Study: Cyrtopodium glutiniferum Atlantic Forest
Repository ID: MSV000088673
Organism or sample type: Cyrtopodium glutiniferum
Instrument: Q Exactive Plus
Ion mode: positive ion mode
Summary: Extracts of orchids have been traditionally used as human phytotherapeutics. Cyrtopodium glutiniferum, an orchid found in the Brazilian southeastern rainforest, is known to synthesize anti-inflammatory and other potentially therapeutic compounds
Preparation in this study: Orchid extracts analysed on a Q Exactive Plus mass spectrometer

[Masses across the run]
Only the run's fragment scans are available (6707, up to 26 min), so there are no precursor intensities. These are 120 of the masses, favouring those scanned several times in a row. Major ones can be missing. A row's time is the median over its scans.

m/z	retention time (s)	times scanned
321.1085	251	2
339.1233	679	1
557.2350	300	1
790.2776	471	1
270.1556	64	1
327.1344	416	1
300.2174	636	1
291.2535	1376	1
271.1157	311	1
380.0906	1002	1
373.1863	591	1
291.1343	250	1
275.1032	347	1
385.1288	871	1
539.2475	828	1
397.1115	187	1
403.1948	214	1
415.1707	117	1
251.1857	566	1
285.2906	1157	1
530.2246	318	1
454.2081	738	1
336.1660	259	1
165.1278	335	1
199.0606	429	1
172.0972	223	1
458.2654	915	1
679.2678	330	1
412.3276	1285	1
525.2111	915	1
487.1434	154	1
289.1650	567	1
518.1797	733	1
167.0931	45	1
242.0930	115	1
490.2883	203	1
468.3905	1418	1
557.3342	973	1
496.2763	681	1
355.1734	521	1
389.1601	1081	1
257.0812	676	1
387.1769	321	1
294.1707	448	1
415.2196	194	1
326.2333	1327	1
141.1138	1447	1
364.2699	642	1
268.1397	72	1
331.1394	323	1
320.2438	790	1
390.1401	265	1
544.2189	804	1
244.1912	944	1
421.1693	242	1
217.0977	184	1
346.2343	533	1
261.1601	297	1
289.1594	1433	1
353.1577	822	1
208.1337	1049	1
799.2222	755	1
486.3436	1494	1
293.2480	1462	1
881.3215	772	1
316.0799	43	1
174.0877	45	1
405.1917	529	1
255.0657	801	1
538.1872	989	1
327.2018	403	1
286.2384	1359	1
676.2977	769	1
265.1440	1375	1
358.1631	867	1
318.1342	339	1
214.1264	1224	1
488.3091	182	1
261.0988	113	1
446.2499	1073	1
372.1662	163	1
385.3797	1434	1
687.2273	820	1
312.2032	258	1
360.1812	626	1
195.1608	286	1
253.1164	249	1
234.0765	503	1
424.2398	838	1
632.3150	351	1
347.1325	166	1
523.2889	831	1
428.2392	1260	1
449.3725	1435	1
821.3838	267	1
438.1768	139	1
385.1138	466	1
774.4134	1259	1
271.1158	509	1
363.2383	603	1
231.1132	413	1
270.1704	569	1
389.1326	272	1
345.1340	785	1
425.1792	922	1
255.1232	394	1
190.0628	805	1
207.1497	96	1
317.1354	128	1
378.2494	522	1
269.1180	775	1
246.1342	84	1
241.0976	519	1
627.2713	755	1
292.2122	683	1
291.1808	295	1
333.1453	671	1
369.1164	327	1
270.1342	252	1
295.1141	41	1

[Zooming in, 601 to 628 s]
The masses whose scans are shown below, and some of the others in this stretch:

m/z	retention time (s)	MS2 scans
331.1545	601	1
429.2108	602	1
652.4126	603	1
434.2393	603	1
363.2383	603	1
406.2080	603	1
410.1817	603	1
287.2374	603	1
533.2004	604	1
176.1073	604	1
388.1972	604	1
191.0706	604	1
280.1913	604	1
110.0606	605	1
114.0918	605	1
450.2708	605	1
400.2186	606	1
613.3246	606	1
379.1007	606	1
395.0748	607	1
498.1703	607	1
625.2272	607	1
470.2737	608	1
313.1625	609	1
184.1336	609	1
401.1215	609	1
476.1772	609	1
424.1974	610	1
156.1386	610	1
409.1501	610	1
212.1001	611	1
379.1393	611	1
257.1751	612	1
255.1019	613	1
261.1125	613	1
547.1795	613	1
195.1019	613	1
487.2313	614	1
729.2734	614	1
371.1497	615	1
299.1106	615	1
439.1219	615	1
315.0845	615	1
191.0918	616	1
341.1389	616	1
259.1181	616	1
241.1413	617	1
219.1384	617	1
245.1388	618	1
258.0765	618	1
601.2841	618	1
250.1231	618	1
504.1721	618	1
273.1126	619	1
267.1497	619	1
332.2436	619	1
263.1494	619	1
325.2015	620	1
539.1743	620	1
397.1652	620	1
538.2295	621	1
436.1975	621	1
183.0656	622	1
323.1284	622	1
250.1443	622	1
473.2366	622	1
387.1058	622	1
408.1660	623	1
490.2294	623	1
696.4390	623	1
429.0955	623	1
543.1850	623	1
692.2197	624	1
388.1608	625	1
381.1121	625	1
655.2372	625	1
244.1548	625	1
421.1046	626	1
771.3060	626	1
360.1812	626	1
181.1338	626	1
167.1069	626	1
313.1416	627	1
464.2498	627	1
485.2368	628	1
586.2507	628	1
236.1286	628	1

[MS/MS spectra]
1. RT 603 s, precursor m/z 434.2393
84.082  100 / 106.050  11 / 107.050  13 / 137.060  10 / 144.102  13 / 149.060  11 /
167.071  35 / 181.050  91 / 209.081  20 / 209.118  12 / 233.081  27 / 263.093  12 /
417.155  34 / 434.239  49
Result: Best ion formula, uncertain: C20H36NO9+. This ion alone may not settle the call. Estimated probability 0.65.
Peaks: 84.082 C5H10N+ | 106.050 C3H8NO3+ | 107.050 C7H7O+ | 137.060 C8H9O2+ | 144.102 C7H14NO2+ | 149.060 C9H9O2+ | 167.071 C9H11O3+ | 181.050 C9H9O4+ | 209.081 C11H13O4+ | 209.118 C12H17O3+ | 233.081 C13H13O4+ | 434.239 C20H36NO9+ (precursor)

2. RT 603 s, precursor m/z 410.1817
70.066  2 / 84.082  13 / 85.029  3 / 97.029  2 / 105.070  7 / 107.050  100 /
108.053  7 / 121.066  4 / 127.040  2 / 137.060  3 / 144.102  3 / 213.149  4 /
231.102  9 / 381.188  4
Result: Ion C20H28NO8+, likely [M+NH4]+ of C20H24O8; structure open. Estimated probability 0.97.
Peaks: 105.070 C8H9+ | 107.050 C7H7O+ | 231.102 C14H15O3+

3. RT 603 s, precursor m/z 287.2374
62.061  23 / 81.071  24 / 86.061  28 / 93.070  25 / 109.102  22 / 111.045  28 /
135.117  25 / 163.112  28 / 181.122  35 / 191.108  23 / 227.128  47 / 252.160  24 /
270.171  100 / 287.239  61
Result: Small ions: 109.102 C8H13+, 93.070 C7H9+, 86.061 C4H8NO+, 81.071 C6H9+, 62.061 C2H8NO+. No confident formula. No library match.

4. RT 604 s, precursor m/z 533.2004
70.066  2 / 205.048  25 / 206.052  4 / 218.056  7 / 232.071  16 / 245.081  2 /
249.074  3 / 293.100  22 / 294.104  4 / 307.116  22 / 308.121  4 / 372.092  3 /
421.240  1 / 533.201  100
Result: Ion C25H34NaO11+, likely [M+Na]+ of C25H34O11; structure open. Estimated probability 0.99.
Peaks: 205.048 C9H10NaO4+ | 218.056 C10H11NaO4+• | 232.071 C11H13NaO4+• | 245.081 C12H14NaO4+ | 293.100 C13H18NaO6+ | 307.116 C14H20NaO6+ | 533.201 C25H34NaO11+ (precursor)
Possible structures for C25H34O11 [M+Na]+ (probability): 0.14 COc1cc(C(O)C(CO)Oc2c(OC)cc(C=CCO)cc2OC)cc(OC)c1OC(CO)CO (in silico) | 0.86 other

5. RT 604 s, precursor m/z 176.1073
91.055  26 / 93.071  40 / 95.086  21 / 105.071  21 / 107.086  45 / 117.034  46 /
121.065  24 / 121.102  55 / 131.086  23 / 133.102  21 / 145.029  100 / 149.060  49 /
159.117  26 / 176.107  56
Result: Best ion formula, uncertain: C11H14NO+. Estimated probability 0.82.
Peaks: 91.055 C7H7+ (C4H7NO lost) | 93.071 C7H9+ (C4H5NO lost) | 95.086 C7H11+ (C4H3NO lost) | 105.071 C8H9+ (C3H5NO lost) | 107.086 C8H11+ (C3H3NO lost) | 117.034 C8H5O+ (C3H9N lost) | 121.065 C8H9O+ (C3H5N lost) | 121.102 C9H13+ (C2HNO lost) | 131.086 C10H11+ (CH3NO lost) | 133.102 C10H13+ (HNCO lost) | 176.107 C11H14NO+ (precursor)

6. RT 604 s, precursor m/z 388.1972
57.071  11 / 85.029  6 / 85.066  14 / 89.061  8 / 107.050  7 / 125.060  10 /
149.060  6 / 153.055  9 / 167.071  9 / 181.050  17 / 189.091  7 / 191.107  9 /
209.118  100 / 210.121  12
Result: Ion C18H30NO8+, likely [M+NH4]+ of C18H26O8; structure open. Estimated probability 0.98.
Peaks: 57.071 C4H9+ | 85.029 C4H5O2+ | 85.066 C5H9O+ | 89.061 C4H9O2+ | 107.050 C7H7O+ | 125.060 C7H9O2+ | 149.060 C9H9O2+ | 153.055 C8H9O3+ | 167.071 C9H11O3+ | 181.050 C9H9O4+ | 189.091 C12H13O2+ | 191.107 C12H15O2+ | 209.118 C12H17O3+

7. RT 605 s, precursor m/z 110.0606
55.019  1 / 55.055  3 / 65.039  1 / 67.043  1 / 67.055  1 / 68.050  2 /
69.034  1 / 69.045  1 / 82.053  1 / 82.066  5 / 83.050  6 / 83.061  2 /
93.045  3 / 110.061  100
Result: The ion is C6H8NO+. Estimated probability 0.95.
Peaks: 55.019 C3H3O+ (C3H5N lost) | 55.055 C4H7+ (C2HNO lost) | 65.039 C5H5+ (CH3NO lost) | 67.055 C5H7+ (HNCO lost) | 68.050 C4H6N+ (C2H2O lost) | 69.034 C4H5O+ (C2H3N lost) | 82.066 C5H8N+ (CO lost) | 83.050 C5H7O+ (HCN lost) | 110.061 C6H8NO+ (precursor)

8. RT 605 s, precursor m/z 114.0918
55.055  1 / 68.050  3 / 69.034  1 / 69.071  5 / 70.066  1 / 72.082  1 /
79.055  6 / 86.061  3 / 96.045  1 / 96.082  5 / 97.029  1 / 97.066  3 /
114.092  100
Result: The ion is C6H12NO+. Estimated probability 1.00.
Peaks: 55.055 C4H7+ (C2H5NO lost) | 68.050 C4H6N+ (C2H6O lost) | 69.034 C4H5O+ (C2H7N lost) | 69.071 C5H9+ (CH3NO lost) | 70.066 C4H8N+ (C2H4O lost) | 72.082 C4H10N+ (C2H2O lost) | 79.055 C6H7+ (H2O + NH3 lost) | 86.061 C4H8NO+ (C2H4 lost) | 96.082 C6H10N+ (H2O lost) | 97.066 C6H9O+ (NH3 lost) | 114.092 C6H12NO+ (precursor)

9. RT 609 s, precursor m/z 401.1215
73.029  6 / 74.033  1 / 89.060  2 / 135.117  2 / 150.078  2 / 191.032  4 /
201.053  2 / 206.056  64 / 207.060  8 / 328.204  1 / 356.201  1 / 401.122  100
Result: Ion C19H22NaO8+, likely [M+Na]+ of C19H22O8; structure open. Estimated probability 0.96.
Peaks: 73.029 C3H5O2+ | 191.032 C8H8NaO4+ | 206.056 C9H11NaO4+• | 401.122 C19H22NaO8+ (precursor)
Possible structures for C19H22O8 [M+Na]+ (probability): 0.06 COc1cc(CO)cc(OC)c1OC(CO)C(O)c1ccc2c(c1)OCO2 (in silico) | 0.05 COc1cc(C(=O)C(CO)Oc2c(OC)cc(CO)cc2OC)ccc1O (in silico) | 0.89 other

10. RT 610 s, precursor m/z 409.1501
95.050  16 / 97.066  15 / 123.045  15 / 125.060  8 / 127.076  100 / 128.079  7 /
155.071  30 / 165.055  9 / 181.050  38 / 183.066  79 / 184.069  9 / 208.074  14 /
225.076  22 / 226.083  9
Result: Ion C20H25O9+, likely [M+H]+ of C20H24O9; structure open. Estimated probability 0.98.
Peaks: 95.050 C6H7O+ | 97.066 C6H9O+ | 123.045 C7H7O2+ | 125.060 C7H9O2+ | 127.076 C7H11O2+ | 155.071 C8H11O3+ | 165.055 C9H9O3+ | 181.050 C9H9O4+ | 183.066 C9H11O4+ | 208.074 C11H12O4+• | 225.076 C11H13O5+
Possible structures for C20H24O9 [M+H]+ (probability): 0.11 COc1cc(C(=O)C(CO)Oc2c(OC)cc(CO)cc2OC)cc(OC)c1O (in silico) | 0.89 other

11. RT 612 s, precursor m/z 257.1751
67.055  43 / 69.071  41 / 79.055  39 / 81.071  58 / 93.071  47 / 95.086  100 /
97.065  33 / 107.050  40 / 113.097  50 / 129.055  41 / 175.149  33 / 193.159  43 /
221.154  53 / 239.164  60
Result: Mass differences fit H2O to 239.164, 2 H2O to 221.154, CH2O2 + H2O to 193.159. Small ions: 129.055 C6H9O3+, 113.097 C7H13O+, 97.065 C6H9O+, 95.086 C7H11+, 93.071 C7H9+, 81.071 C6H9+, 79.055 C6H7+, 69.071 C5H9+. No confident formula. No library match.

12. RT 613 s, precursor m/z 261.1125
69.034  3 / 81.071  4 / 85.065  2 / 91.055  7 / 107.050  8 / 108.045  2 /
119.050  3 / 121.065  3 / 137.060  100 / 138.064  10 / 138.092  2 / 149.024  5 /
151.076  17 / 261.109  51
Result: Level 3: related to the [M+H]+ ion of Dihydroresveratrol, Oc1ccc(CCc2cc(O)cc(O)c2)cc1, with +CH2O (+30.0106 Da). Likely C15H16O4, observed as [M+H]+. Treat the relationship as a lead only.
Peaks: 69.034 C4H5O+ | 81.071 C6H9+ | 91.055 C7H7+ | 107.050 C7H7O+ | 119.050 C8H7O+ | 121.065 C8H9O+ | 137.060 C8H9O2+ | 151.076 C9H11O2+

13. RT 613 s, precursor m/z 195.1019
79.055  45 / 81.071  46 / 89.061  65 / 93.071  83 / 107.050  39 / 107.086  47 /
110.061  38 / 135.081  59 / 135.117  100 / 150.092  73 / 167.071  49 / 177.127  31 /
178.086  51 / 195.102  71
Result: Ion C11H15O3+, likely [M+H]+ of C11H14O3; structure open. Estimated probability 0.84.
Peaks: 79.055 C6H7+ | 81.071 C6H9+ | 93.071 C7H9+ | 107.050 C7H7O+ (C4H8O2 lost) | 107.086 C8H11+ (C3H4O3 lost) | 135.081 C9H11O+ (C2H4O2 lost) | 167.071 C9H11O3+ (C2H4 lost) | 195.102 C11H15O3+ (precursor)

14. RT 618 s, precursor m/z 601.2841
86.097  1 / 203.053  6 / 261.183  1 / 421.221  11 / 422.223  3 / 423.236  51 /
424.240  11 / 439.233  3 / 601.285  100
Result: Ion C27H46NaO13+, likely [M+Na]+ of C27H46O13; structure open.

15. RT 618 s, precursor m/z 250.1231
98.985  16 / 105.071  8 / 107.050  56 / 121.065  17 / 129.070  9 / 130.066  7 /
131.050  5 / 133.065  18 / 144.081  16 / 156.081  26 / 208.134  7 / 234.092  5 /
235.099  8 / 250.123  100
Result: The ion is C17H16NO+. Estimated probability 0.99.
Peaks: 105.071 C8H9+ | 107.050 C7H7O+ | 121.065 C8H9O+ | 129.070 C10H9+ | 130.066 C9H8N+ | 131.050 C9H7O+ | 133.065 C9H9O+ | 144.081 C10H10N+ | 156.081 C11H10N+ (C6H6O lost) | 234.092 C16H12NO+ (CH4 lost) | 250.123 C17H16NO+ (precursor)

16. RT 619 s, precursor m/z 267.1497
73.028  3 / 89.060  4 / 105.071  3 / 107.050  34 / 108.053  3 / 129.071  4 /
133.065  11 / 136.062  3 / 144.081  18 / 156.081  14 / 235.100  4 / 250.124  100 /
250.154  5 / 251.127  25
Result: The ion is C17H19N2O+. Estimated probability 1.00.
Peaks: 107.050 C7H7O+ | 129.071 C10H9+ | 133.065 C9H9O+ | 144.081 C10H10N+ | 156.081 C11H10N+ | 250.124 C17H16NO+ (NH3 lost)

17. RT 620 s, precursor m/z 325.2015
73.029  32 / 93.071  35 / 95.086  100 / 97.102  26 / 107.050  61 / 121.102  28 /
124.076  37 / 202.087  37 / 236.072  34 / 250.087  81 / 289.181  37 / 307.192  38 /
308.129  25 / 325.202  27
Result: The ion is C18H29O5+. Estimated probability 0.97.
Peaks: 73.029 C3H5O2+ | 93.071 C7H9+ | 95.086 C7H11+ | 97.102 C7H13+ | 107.050 C7H7O+ | 121.102 C9H13+ | 289.181 C18H25O3+ (2 H2O lost) | 307.192 C18H27O4+ (H2O lost) | 325.202 C18H29O5+ (precursor)

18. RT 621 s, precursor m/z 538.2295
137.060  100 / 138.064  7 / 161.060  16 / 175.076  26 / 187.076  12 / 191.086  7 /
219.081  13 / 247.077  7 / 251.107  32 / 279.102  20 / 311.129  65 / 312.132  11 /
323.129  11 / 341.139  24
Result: Dehydrodiconiferyl alcohol 4-O-beta-D-glucopyranoside, C26H32O11, [M+NH4]+, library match (level 2). SMILES COc1cc(C2Oc3c(OC)cc(C=CCO)cc3C2CO)ccc1OC1OC(CO)C(O)C(O)C1O Stereochemistry is not determined.
Peaks: 137.060 C8H9O2+ | 161.060 C10H9O2+ | 175.076 C11H11O2+ | 187.076 C12H11O2+ | 191.086 C15H11+ | 219.081 C16H11O+ | 247.077 C17H11O2+ | 251.107 C17H15O2+ | 279.102 C18H15O3+

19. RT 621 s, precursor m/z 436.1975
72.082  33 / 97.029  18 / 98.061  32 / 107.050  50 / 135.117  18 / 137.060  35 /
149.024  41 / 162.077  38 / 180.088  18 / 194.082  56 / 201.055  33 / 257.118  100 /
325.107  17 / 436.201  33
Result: The ion is C22H30NO8+. Estimated probability 0.96.
Peaks: 97.029 C5H5O2+ | 107.050 C7H7O+ | 135.117 C10H15+ | 137.060 C8H9O2+ | 149.024 C8H5O3+ | 162.077 C6H12NO4+ | 180.088 C6H14NO5+ | 194.082 C10H12NO3+ | 201.055 C12H9O3+ | 257.118 C16H17O3+ | 436.201 C22H30NO8+ (precursor)

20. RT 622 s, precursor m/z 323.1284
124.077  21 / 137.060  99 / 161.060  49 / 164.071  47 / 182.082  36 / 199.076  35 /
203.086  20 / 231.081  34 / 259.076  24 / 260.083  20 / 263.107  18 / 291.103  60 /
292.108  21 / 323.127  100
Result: Mass differences fit CH4O to 291.103, C2H4O2 to 263.107. Small ions: 124.077 C7H10NO+. No confident formula. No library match.

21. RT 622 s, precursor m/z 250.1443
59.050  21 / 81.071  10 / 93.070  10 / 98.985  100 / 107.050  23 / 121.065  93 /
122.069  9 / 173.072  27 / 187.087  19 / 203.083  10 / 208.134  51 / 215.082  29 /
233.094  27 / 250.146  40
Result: The ion is C14H20NO3+.

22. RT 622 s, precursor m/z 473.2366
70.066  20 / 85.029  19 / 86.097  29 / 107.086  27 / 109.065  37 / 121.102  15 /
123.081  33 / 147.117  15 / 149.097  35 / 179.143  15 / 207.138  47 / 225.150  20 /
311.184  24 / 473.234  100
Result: Mass differences fit C6H10O5 to 311.184. Small ions: 149.097 C10H13O+, 123.081 C8H11O+, 121.102 C9H13+, 109.065 C7H9O+, 107.086 C8H11+, 86.097 C5H12N+, 85.029 C4H5O2+, 70.066 C4H8N+. Commonly read as 86.097 (leucine or isoleucine immonium), 70.066 (proline immonium), though other structures fit. No confident formula. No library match.

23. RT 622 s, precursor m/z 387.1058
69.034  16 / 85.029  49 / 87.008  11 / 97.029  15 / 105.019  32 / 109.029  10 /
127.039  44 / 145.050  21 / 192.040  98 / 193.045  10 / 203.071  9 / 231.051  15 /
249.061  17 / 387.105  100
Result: Best ion formula, uncertain: C18H20NaO8+. Estimated probability 0.65.
Peaks: 69.034 C4H5O+ | 85.029 C4H5O2+ | 87.008 C3H3O3+ | 97.029 C5H5O2+ | 105.019 C3H5O4+ | 109.029 C6H5O2+ | 127.039 C6H7O3+ | 145.050 C6H9O4+ | 192.040 C8H9NaO4+• | 203.071 C12H11O3+ | 231.051 C9H11O7+ | 249.061 C9H13O8+ | 387.105 C18H20NaO8+ (precursor)

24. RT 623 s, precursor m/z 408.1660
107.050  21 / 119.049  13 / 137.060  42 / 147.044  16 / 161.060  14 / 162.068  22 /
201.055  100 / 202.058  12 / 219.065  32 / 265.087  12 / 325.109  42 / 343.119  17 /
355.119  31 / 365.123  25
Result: Ion C20H26NO8+, likely [M+NH4]+ of C20H22O8; structure open. Estimated probability 0.99.
Peaks: 107.050 C7H7O+ | 119.049 C8H7O+ | 137.060 C8H9O2+ | 147.044 C9H7O2+ | 161.060 C10H9O2+ | 162.068 C10H10O2+• | 201.055 C12H9O3+ | 219.065 C12H11O4+ | 265.087 C17H13O3+ | 325.109 C19H17O5+ | 343.119 C19H19O6+ | 355.119 C20H19O6+ (2 H2O + NH3 lost)

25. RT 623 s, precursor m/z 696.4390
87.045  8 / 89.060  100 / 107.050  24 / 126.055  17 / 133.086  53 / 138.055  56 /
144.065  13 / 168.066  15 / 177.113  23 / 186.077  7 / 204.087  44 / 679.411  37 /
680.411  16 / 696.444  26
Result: Best ion formula, uncertain: C30H66NO16+. Estimated probability 0.83.
Peaks: 87.045 C4H7O2+ | 89.060 C4H9O2+ | 107.050 C7H7O+ | 133.086 C6H13O3+ | 168.066 C8H10NO3+ | 177.113 C8H17O4+ | 186.077 C8H12NO4+ | 204.087 C8H14NO5+ | 680.411 C29H62NO16+ (CH4 lost) | 696.444 C30H66NO16+ (precursor)

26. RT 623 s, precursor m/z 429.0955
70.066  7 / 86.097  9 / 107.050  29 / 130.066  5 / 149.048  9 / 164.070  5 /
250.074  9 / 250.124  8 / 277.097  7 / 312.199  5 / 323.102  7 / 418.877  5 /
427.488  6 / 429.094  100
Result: Elutes with scan 24, and the two masses fit one molecule, C20H22O8, as [M+NH4]+ there and [M+K]+ here. Going by this scan only: Small ions: 130.066 C9H8N+, 107.050 C7H7O+, 86.097 C5H12N+. Commonly read as 130.066 (indole methylene), 86.097 (leucine or isoleucine immonium), though other structures fit. No confident formula. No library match.

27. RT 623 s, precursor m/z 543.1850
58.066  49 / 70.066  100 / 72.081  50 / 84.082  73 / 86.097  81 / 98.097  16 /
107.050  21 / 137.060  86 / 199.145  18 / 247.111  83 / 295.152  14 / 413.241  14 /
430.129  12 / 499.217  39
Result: Comes out with scan 18, and together they fit one molecule, C26H32O11, as [M+NH4]+ there and [M+Na]+ here. Without that clue: Small ions: 107.050 C7H7O+, 98.097 C6H12N+, 86.097 C5H12N+, 84.082 C5H10N+, 72.081 C4H10N+, 70.066 C4H8N+, 58.066 C3H8N+. Commonly read as 86.097 (leucine or isoleucine immonium), 84.082 (lysine or pipecolate immonium), 70.066 (proline immonium), though other structures fit. No confident formula. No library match.

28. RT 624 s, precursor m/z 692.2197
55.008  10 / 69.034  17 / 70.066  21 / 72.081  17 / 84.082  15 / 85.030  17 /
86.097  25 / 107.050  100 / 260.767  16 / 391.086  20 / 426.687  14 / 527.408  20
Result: Small ions: 107.050 C7H7O+, 86.097 C5H12N+, 84.082 C5H10N+, 72.081 C4H10N+, 70.066 C4H8N+, 69.034 C4H5O+. Commonly read as 86.097 (leucine or isoleucine immonium), 84.082 (lysine or pipecolate immonium), 70.066 (proline immonium), though other structures fit. No confident formula. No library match.

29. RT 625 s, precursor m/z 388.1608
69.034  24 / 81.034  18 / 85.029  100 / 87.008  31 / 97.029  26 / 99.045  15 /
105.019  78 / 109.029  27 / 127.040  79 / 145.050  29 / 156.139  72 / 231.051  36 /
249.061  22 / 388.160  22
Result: The ion is C17H26NO9+. Estimated probability 1.00. Likely class: Organooxygen compounds.
Peaks: 69.034 C4H5O+ | 81.034 C5H5O+ | 85.029 C4H5O2+ | 87.008 C3H3O3+ | 97.029 C5H5O2+ | 99.045 C5H7O2+ | 105.019 C3H5O4+ | 109.029 C6H5O2+ | 127.040 C6H7O3+ | 145.050 C6H9O4+ | 156.139 C9H18NO+ | 231.051 C9H11O7+ | 249.061 C9H13O8+ | 388.160 C17H26NO9+ (precursor)

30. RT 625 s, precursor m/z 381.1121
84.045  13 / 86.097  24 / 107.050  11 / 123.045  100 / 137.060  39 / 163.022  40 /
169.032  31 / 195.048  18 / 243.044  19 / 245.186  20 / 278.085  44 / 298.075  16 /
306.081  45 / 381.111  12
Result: Best ion formula, uncertain: C17H21N2O6S+. Estimated probability 0.79.
Peaks: 84.045 C4H6NO+ | 86.097 C5H12N+ | 107.050 C7H7O+ | 123.045 C7H7O2+ | 137.060 C8H9O2+ | 163.022 C9H7OS+ | 169.032 C8H9O2S+ | 195.048 C10H11O2S+ | 243.044 C9H11N2O4S+ | 278.085 C14H16NO3S+ | 298.075 C13H16NO5S+ (C4H5NO lost) | 306.081 C15H16NO4S+ (C2H5NO2 lost) | 381.111 C17H21N2O6S+ (precursor)

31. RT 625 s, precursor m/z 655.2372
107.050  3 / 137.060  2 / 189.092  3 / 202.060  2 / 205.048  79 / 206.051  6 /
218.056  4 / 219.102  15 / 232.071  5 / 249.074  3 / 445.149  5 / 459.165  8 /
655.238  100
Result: Ion C32H40NaO13+, likely [M+Na]+ of C32H40O13; structure open. Estimated probability 0.99.
Peaks: 107.050 C7H7O+ | 205.048 C9H10NaO4+ | 219.102 C13H15O3+ | 445.149 C21H26NaO9+ | 459.165 C22H28NaO9+ | 655.238 C32H40NaO13+ (precursor)

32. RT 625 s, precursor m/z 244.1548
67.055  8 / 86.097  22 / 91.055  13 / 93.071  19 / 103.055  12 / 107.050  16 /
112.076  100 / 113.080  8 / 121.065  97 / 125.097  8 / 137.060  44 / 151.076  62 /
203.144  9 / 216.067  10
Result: The ion is C12H22NO4+. Estimated probability 0.99.
Peaks: 67.055 C5H7+ | 91.055 C7H7+ | 93.071 C7H9+ | 103.055 C8H7+ | 107.050 C7H7O+ | 121.065 C8H9O+ | 125.097 C8H13O+ | 151.076 C9H11O2+

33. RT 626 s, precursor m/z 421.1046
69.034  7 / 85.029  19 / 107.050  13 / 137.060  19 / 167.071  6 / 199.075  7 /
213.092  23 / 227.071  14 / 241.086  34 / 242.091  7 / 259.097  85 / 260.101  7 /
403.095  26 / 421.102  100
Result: Mass differences fit H2O to 403.095. Small ions: 107.050 C7H7O+, 85.029 C4H5O2+, 69.034 C4H5O+. Formula candidates: C14H23N4O7P2+ 0.18. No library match.

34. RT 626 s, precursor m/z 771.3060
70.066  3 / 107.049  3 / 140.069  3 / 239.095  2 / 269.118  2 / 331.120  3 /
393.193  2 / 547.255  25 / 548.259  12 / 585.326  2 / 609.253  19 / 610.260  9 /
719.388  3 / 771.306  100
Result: Small ions: 107.049 C7H7O+, 70.066 C4H8N+. No confident formula. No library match.

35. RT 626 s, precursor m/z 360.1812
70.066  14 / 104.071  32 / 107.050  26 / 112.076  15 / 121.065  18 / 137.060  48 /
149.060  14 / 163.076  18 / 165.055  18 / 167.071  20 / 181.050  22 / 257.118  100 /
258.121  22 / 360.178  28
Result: The ion is C20H26NO5+. Estimated probability 0.96.
Peaks: 107.050 C7H7O+ | 121.065 C8H9O+ | 137.060 C8H9O2+ | 149.060 C9H9O2+ | 163.076 C10H11O2+ | 165.055 C9H9O3+ | 167.071 C9H11O3+ | 181.050 C9H9O4+ | 257.118 C16H17O3+

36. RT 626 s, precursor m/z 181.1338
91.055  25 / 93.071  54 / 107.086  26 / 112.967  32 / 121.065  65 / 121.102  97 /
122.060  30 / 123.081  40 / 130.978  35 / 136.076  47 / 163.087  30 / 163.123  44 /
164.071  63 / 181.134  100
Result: The ion is C10H17N2O+. Estimated probability 0.99.
Peaks: 91.055 C7H7+ (C3H10N2O lost) | 93.071 C7H9+ (C3H8N2O lost) | 107.086 C8H11+ (C2H6N2O lost) | 121.065 C8H9O+ (C2H8N2 lost) | 121.102 C9H13+ (CH4N2O lost) | 122.060 C7H8NO+ (C3H9N lost) | 123.081 C8H11O+ (C2H6N2 lost) | 136.076 C8H10NO+ (C2H7N lost) | 163.123 C10H15N2+ (H2O lost) | 181.134 C10H17N2O+ (precursor)

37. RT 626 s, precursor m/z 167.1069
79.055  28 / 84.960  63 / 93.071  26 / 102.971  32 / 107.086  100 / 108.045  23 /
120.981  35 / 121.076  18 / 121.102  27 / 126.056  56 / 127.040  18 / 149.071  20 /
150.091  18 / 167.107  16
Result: Ion C10H15O2+, likely [M+H]+ of C10H14O2; structure open.

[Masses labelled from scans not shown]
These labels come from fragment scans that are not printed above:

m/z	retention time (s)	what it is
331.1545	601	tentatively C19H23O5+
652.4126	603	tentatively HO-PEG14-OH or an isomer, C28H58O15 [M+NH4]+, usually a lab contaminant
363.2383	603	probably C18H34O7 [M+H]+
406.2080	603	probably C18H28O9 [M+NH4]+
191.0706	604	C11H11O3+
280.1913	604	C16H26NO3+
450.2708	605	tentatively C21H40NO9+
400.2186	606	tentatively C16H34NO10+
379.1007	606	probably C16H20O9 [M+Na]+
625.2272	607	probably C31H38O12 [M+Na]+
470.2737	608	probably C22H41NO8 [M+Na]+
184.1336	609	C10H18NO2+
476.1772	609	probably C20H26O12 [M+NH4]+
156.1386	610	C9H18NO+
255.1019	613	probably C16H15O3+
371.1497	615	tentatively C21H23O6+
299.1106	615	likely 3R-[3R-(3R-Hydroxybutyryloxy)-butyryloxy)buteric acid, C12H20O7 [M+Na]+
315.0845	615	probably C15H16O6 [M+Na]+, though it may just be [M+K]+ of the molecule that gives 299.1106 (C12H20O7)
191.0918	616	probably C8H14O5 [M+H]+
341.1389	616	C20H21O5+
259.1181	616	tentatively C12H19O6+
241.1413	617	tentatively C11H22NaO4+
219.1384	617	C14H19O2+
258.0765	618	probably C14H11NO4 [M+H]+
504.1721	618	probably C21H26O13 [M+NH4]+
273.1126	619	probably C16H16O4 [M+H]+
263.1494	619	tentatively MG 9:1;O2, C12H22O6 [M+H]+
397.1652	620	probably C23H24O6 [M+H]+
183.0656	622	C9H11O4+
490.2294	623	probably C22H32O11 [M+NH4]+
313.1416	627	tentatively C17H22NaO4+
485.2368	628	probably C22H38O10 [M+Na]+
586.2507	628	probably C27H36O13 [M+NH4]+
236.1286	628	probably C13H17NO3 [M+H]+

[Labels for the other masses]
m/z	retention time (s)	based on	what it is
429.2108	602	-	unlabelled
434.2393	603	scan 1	tentatively C20H36NO9+
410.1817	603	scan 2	probably C20H24O8 [M+NH4]+
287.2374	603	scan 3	unlabelled
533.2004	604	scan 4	probably C25H34O11 [M+Na]+
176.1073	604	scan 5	tentatively C11H14NO+
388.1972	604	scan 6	probably C18H26O8 [M+NH4]+
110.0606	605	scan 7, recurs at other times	C6H8NO+ (perhaps background, or a peak's tail)
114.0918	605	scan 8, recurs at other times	C6H12NO+ (perhaps background, or a peak's tail)
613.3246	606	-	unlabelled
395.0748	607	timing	probably [M+K]+ of the molecule that gives 379.1007 (C16H20O9)
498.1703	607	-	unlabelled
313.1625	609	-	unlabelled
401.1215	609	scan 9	probably C19H22O8 [M+Na]+
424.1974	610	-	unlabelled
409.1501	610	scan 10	probably C20H24O9 [M+H]+
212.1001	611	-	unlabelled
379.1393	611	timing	probably [M+H]+ of the molecule that gives 401.1215 (C19H22O8)
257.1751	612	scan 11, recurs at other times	unlabelled (perhaps background, or a peak's tail)
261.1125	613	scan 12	probably C15H16O4 [M+H]+
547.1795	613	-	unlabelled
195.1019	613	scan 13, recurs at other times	probably C11H14O3 [M+H]+ (perhaps background, or a peak's tail)
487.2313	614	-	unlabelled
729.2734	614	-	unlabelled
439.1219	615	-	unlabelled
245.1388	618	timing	probably [M+H-H2O]+ of the molecule that gives 263.1494 (tentatively MG 9:1;O2)
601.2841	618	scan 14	probably C27H46O13 [M+Na]+
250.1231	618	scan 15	C17H16NO+
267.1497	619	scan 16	C17H19N2O+
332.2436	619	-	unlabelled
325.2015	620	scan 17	C18H29O5+
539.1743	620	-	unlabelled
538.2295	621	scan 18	putatively Dehydrodiconiferyl alcohol 4-O-beta-D-glucopyranoside or an isomer, C26H32O11 [M+NH4]+
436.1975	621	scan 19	C22H30NO8+
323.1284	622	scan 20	unlabelled
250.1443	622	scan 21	probably C14H20NO3+
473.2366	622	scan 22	unlabelled
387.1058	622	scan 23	tentatively C18H20NaO8+
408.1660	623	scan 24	probably C20H22O8 [M+NH4]+
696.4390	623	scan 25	tentatively C30H66NO16+
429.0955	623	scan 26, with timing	probably [M+K]+ of the molecule that gives 408.1660 (C20H22O8)
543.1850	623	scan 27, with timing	probably [M+Na]+ of the molecule that gives 538.2295 (C26H32O11)
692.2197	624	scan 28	unlabelled
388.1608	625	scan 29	C17H26NO9+
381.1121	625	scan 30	tentatively C17H21N2O6S+
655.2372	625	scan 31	probably C32H40O13 [M+Na]+
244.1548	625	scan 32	C12H22NO4+
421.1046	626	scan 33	unlabelled
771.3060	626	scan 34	unlabelled
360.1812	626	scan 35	C20H26NO5+
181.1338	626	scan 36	C10H17N2O+
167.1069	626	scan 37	probably C10H14O2 [M+H]+
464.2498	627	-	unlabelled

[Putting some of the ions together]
- At 606 s, 2 masses probably come from one molecule, C16H20O9: 379.1007 [M+Na]+ and 395.0748 [M+K]+.
- At 609 s, 2 masses probably come from one molecule, C19H22O8: 401.1215 [M+Na]+ and 379.1393 [M+H]+.
- At 619 s, 2 masses probably come from one molecule, tentatively MG 9:1;O2 (C12H22O6): 263.1494 [M+H]+ and 245.1388 [M+H-H2O]+.
- At 621 s, 2 masses probably come from one molecule, putatively Dehydrodiconiferyl alcohol 4-O-beta-D-glucopyranoside or an isomer (C26H32O11): 538.2295 [M+NH4]+ and 543.1850 [M+Na]+.
- At 623 s, 2 masses probably come from one molecule, C20H22O8: 408.1660 [M+NH4]+ and 429.0955 [M+K]+.